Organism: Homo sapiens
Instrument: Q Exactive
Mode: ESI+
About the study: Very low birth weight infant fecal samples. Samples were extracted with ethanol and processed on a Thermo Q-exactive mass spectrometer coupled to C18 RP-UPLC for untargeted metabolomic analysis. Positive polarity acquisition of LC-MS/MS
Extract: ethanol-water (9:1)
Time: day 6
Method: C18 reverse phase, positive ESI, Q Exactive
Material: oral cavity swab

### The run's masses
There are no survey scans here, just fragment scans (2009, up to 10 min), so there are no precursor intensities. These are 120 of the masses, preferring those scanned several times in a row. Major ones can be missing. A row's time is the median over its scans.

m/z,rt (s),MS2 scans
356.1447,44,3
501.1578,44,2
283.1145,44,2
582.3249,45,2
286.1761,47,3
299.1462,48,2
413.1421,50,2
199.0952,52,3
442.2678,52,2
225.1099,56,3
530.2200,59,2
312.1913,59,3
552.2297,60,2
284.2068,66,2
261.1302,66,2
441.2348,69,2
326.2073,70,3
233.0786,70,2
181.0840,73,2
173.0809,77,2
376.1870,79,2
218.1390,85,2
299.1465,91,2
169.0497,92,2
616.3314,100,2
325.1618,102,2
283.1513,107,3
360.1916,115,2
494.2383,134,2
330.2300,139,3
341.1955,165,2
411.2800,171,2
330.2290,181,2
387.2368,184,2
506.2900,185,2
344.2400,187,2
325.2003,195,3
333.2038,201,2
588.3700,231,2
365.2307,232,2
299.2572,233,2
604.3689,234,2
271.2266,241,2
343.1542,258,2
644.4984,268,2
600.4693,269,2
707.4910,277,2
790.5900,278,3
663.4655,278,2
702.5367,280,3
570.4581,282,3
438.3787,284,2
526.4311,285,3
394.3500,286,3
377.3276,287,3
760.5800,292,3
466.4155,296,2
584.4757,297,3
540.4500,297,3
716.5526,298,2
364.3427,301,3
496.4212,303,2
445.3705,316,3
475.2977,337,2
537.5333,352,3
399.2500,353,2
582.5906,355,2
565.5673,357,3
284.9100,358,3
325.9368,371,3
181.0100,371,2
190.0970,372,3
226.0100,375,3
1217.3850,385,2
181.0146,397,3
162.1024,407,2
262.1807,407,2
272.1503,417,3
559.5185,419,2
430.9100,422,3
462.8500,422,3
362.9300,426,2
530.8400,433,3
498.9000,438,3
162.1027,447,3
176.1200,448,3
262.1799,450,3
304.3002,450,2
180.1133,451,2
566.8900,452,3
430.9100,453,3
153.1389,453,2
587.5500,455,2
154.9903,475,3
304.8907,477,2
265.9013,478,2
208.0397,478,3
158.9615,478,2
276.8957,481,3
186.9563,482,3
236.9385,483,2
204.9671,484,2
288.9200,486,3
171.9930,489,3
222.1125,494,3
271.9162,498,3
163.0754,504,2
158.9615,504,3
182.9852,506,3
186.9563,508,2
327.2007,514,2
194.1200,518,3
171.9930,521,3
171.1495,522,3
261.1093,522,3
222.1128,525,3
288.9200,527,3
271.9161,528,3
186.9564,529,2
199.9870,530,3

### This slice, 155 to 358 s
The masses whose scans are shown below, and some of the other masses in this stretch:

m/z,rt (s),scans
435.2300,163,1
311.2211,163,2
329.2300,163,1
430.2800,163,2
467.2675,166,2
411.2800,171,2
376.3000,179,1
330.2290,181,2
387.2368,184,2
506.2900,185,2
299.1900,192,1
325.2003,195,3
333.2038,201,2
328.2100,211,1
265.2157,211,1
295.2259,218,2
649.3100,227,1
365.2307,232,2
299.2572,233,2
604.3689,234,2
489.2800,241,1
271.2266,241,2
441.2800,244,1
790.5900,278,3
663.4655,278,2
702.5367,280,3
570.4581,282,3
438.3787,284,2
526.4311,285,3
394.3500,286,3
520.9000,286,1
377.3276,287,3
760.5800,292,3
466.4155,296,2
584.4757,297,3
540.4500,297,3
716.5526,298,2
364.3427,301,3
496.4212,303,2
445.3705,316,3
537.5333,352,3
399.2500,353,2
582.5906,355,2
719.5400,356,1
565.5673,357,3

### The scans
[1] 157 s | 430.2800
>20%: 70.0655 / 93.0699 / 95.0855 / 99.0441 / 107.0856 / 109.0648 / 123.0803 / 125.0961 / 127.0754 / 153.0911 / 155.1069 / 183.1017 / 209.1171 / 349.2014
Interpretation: The ion is C22H40NO7+.
Peak assignments: 93.0699 C7H9+; 95.0855 C7H11+; 99.0441 C5H7O2+; 107.0856 C8H11+; 109.0648 C7H9O+; 123.0803 C8H11O+; 125.0961 C8H13O+; 127.0754 C7H11O2+; 153.0911 C9H13O2+; 155.1069 C9H15O2+; 183.1017 C10H15O3+; 209.1171 C12H17O3+; 349.2014 C20H29O5+

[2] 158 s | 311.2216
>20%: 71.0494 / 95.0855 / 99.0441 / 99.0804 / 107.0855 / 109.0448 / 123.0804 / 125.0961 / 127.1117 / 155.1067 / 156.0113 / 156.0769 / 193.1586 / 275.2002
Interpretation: The ion is C18H31O4+.
Peak assignments: 71.0494 C4H7O+; 95.0855 C7H11+; 99.0441 C5H7O2+; 99.0804 C6H11O+; 107.0855 C8H11+; 123.0804 C8H11O+ (C10H20O3 lost); 125.0961 C8H13O+ (C10H18O3 lost); 127.1117 C8H15O+ (C10H16O3 lost); 155.1067 C9H15O2+ (C9H16O2 lost); 193.1586 C13H21O+ (C5H10O3 lost); 275.2002 C18H27O2+ (2 H2O lost)

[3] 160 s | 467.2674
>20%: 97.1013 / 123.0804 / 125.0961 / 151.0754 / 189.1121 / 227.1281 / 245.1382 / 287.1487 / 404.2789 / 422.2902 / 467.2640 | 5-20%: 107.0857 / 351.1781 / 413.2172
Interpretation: Low-mass fragments fit 107.0857 C8H11+, 97.1013 C7H13+.

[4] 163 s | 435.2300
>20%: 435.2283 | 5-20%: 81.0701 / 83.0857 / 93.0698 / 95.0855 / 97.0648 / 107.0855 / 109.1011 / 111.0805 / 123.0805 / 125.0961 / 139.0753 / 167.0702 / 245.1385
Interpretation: Best ion formula, uncertain: C26H36KO3+. This ion alone may not settle the call.
Peak assignments: 81.0701 C6H9+; 83.0857 C6H11+; 93.0698 C7H9+; 95.0855 C7H11+; 97.0648 C6H9O+; 107.0855 C8H11+; 109.1011 C8H13+; 111.0805 C7H11O+; 123.0805 C8H11O+; 125.0961 C8H13O+; 139.0753 C8H11O2+; 167.0702 C9H11O3+; 435.2283 precursor

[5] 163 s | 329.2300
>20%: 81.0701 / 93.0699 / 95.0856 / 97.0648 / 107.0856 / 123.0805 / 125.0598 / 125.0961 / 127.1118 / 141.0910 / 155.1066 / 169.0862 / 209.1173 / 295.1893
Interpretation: Likely formula C18H32O5 ([M+H]+, ion C18H33O5+).
Peak assignments: 81.0701 C6H9+; 93.0699 C7H9+; 95.0856 C7H11+; 97.0648 C6H9O+; 107.0856 C8H11+; 123.0805 C8H11O+; 125.0598 C7H9O2+; 125.0961 C8H13O+; 127.1118 C8H15O+; 141.0910 C8H13O2+ (C10H20O3 lost); 155.1066 C9H15O2+ (C9H18O3 lost); 169.0862 C9H13O3+ (C9H20O2 lost); 295.1893 C17H27O4+

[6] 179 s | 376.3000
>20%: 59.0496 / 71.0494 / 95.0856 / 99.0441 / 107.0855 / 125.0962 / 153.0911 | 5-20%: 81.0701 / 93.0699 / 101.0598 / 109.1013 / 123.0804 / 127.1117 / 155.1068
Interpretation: Low-mass fragments fit 109.1013 C8H13+, 107.0855 C8H11+, 95.0856 C7H11+, 93.0699 C7H9+, 81.0701 C6H9+, 71.0494 C4H7O+, 59.0496 C3H7O+.

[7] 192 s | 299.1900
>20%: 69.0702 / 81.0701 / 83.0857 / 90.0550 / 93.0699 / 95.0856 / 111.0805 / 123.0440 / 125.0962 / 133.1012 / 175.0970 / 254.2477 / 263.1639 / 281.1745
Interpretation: Low-mass fragments fit 133.1012 C10H13+, 95.0856 C7H11+, 93.0699 C7H9+, 90.0550 C3H8NO2+, 83.0857 C6H11+, 81.0701 C6H9+, 69.0702 C5H9+.

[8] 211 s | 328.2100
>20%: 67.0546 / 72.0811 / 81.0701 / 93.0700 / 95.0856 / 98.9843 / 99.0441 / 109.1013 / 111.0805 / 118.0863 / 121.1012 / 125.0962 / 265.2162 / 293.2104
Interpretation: The ion is C17H30NO5+.
Peak assignments: 67.0546 C5H7+; 81.0701 C6H9+; 93.0700 C7H9+; 95.0856 C7H11+; 99.0441 C5H7O2+; 109.1013 C8H13+; 111.0805 C7H11O+; 121.1012 C9H13+; 125.0962 C8H13O+

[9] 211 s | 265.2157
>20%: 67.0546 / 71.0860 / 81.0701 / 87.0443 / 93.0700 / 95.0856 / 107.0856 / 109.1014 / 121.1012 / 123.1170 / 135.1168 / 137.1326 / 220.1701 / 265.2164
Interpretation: The ion is C17H29O2+.
Peak assignments: 67.0546 C5H7+ (C12H22O2 lost); 71.0860 C5H11+ (C12H18O2 lost); 81.0701 C6H9+ (C11H20O2 lost); 87.0443 C4H7O2+ (C13H22 lost); 93.0700 C7H9+ (C10H20O2 lost); 95.0856 C7H11+ (C10H18O2 lost); 107.0856 C8H11+ (C9H18O2 lost); 109.1014 C8H13+ (C9H16O2 lost); 121.1012 C9H13+ (C8H16O2 lost); 123.1170 C9H15+ (C8H14O2 lost); 135.1168 C10H15+ (C7H14O2 lost); 137.1326 C10H17+ (C7H12O2 lost); 265.2164 precursor

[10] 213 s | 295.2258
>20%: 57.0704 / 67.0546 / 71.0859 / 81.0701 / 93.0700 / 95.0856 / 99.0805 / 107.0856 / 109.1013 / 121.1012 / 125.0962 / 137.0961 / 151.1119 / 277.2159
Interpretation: The ion is C18H31O3+.
Peak assignments: 57.0704 C4H9+; 67.0546 C5H7+; 71.0859 C5H11+; 81.0701 C6H9+; 93.0700 C7H9+; 95.0856 C7H11+; 99.0805 C6H11O+ (C12H20O2 lost); 107.0856 C8H11+ (C10H20O3 lost); 109.1013 C8H13+ (C10H18O3 lost); 121.1012 C9H13+ (C9H18O3 lost); 125.0962 C8H13O+ (C10H18O2 lost); 137.0961 C9H13O+ (C9H18O2 lost); 151.1119 C10H15O+ (C8H16O2 lost); 277.2159 C18H29O2+ (H2O lost)

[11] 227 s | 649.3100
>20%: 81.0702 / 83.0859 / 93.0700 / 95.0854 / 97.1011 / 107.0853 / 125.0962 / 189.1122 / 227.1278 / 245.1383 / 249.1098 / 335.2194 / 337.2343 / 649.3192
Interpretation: Low-mass fragments fit 107.0853 C8H11+, 97.1011 C7H13+, 95.0854 C7H11+, 93.0700 C7H9+, 83.0859 C6H11+, 81.0702 C6H9+.

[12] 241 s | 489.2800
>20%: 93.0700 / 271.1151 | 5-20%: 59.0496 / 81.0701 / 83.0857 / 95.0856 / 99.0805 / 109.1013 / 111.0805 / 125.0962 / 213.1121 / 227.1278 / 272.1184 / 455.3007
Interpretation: Low-mass fragments fit 109.1013 C8H13+, 95.0856 C7H11+, 93.0700 C7H9+, 83.0857 C6H11+, 81.0701 C6H9+, 59.0496 C3H7O+. Ranked ion formulas (unconfirmed): C23H41N2O9+ 0.14.

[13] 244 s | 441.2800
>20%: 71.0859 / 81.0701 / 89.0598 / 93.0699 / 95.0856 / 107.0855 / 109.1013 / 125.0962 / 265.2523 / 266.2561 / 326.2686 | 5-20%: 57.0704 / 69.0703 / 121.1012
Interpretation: Low-mass fragments fit 121.1012 C9H13+, 109.1013 C8H13+, 107.0855 C8H11+, 95.0856 C7H11+, 93.0699 C7H9+, 89.0598 C4H9O2+, 81.0701 C6H9+, 71.0859 C5H11+, 69.0703 C5H9+, 57.0704 C4H9+. Possible markers: 89.0598 (polyethylene glycol unit).

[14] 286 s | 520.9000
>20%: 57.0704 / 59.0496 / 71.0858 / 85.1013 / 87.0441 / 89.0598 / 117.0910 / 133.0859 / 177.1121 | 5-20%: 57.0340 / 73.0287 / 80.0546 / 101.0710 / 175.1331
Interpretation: Low-mass fragments fit 101.0710 C4H9N2O+, 89.0598 C4H9O2+, 87.0441 C4H7O2+, 85.1013 C6H13+, 73.0287 C3H5O2+, 71.0858 C5H11+, 59.0496 C3H7O+, 57.0704 C4H9+, 57.0340 C3H5O+. Possible markers: 89.0598 (polyethylene glycol unit).

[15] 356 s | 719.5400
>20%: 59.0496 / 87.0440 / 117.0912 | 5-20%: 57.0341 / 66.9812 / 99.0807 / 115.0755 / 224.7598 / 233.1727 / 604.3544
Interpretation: Low-mass fragments fit 87.0440 C4H7O2+, 59.0496 C3H7O+, 57.0341 C3H5O+.

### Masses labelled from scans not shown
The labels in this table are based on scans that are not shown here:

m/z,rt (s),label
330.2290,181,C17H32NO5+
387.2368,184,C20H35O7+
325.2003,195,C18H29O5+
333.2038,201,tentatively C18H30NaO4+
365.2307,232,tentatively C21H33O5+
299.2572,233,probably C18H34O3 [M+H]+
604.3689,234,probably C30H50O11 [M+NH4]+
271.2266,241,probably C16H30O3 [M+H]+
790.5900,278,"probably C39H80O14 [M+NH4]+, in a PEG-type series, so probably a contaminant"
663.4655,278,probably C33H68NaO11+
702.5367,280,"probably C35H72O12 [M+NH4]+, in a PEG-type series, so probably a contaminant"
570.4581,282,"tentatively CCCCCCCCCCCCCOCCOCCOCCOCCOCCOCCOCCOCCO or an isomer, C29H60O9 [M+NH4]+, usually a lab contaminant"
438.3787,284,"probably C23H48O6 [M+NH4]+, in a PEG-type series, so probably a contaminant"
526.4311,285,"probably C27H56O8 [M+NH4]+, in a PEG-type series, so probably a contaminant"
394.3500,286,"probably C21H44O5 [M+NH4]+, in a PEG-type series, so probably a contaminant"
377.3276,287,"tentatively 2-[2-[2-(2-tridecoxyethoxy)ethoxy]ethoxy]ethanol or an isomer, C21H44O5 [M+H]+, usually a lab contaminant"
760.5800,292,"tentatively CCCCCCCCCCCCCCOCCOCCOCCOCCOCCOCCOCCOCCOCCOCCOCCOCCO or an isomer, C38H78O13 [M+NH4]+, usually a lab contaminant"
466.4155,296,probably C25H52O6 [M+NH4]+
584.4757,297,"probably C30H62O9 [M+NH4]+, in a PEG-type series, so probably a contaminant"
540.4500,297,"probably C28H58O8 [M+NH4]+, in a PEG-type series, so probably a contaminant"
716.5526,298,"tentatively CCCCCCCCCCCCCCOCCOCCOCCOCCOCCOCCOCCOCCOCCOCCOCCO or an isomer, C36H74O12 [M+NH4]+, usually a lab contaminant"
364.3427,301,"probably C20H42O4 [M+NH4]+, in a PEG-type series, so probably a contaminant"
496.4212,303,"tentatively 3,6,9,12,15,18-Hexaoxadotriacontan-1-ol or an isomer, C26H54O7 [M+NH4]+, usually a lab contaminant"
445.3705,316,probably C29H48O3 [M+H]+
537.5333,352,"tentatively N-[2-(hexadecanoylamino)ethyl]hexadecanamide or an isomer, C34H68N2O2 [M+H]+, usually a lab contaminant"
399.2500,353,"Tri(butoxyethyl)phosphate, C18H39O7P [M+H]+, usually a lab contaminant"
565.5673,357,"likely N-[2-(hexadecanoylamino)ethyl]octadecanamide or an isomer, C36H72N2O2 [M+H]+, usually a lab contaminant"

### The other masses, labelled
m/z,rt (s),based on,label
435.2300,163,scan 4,tentatively C26H36KO3+
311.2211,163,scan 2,C18H31O4+
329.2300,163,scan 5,probably C18H32O5 [M+H]+
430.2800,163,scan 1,C22H40NO7+
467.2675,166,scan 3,no label
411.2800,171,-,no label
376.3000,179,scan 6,no label
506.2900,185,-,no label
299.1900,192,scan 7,no label
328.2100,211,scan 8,C17H30NO5+
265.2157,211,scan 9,C17H29O2+
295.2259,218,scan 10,C18H31O3+
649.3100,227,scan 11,no label
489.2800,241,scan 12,no label
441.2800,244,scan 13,no label
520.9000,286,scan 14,no label
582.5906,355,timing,"probably [M+NH4]+ of the molecule that gives 565.5673 (likely N-[2-(hexadecanoylamino)ethyl]octadecanamide or an isomer), usually a lab contaminant"
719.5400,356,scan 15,no label

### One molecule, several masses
- At 357 s, 2 masses probably come from one molecule, likely N-[2-(hexadecanoylamino)ethyl]octadecanamide or an isomer (C36H72N2O2), usually a lab contaminant: 565.5673 [M+H]+ and 582.5906 [M+NH4]+.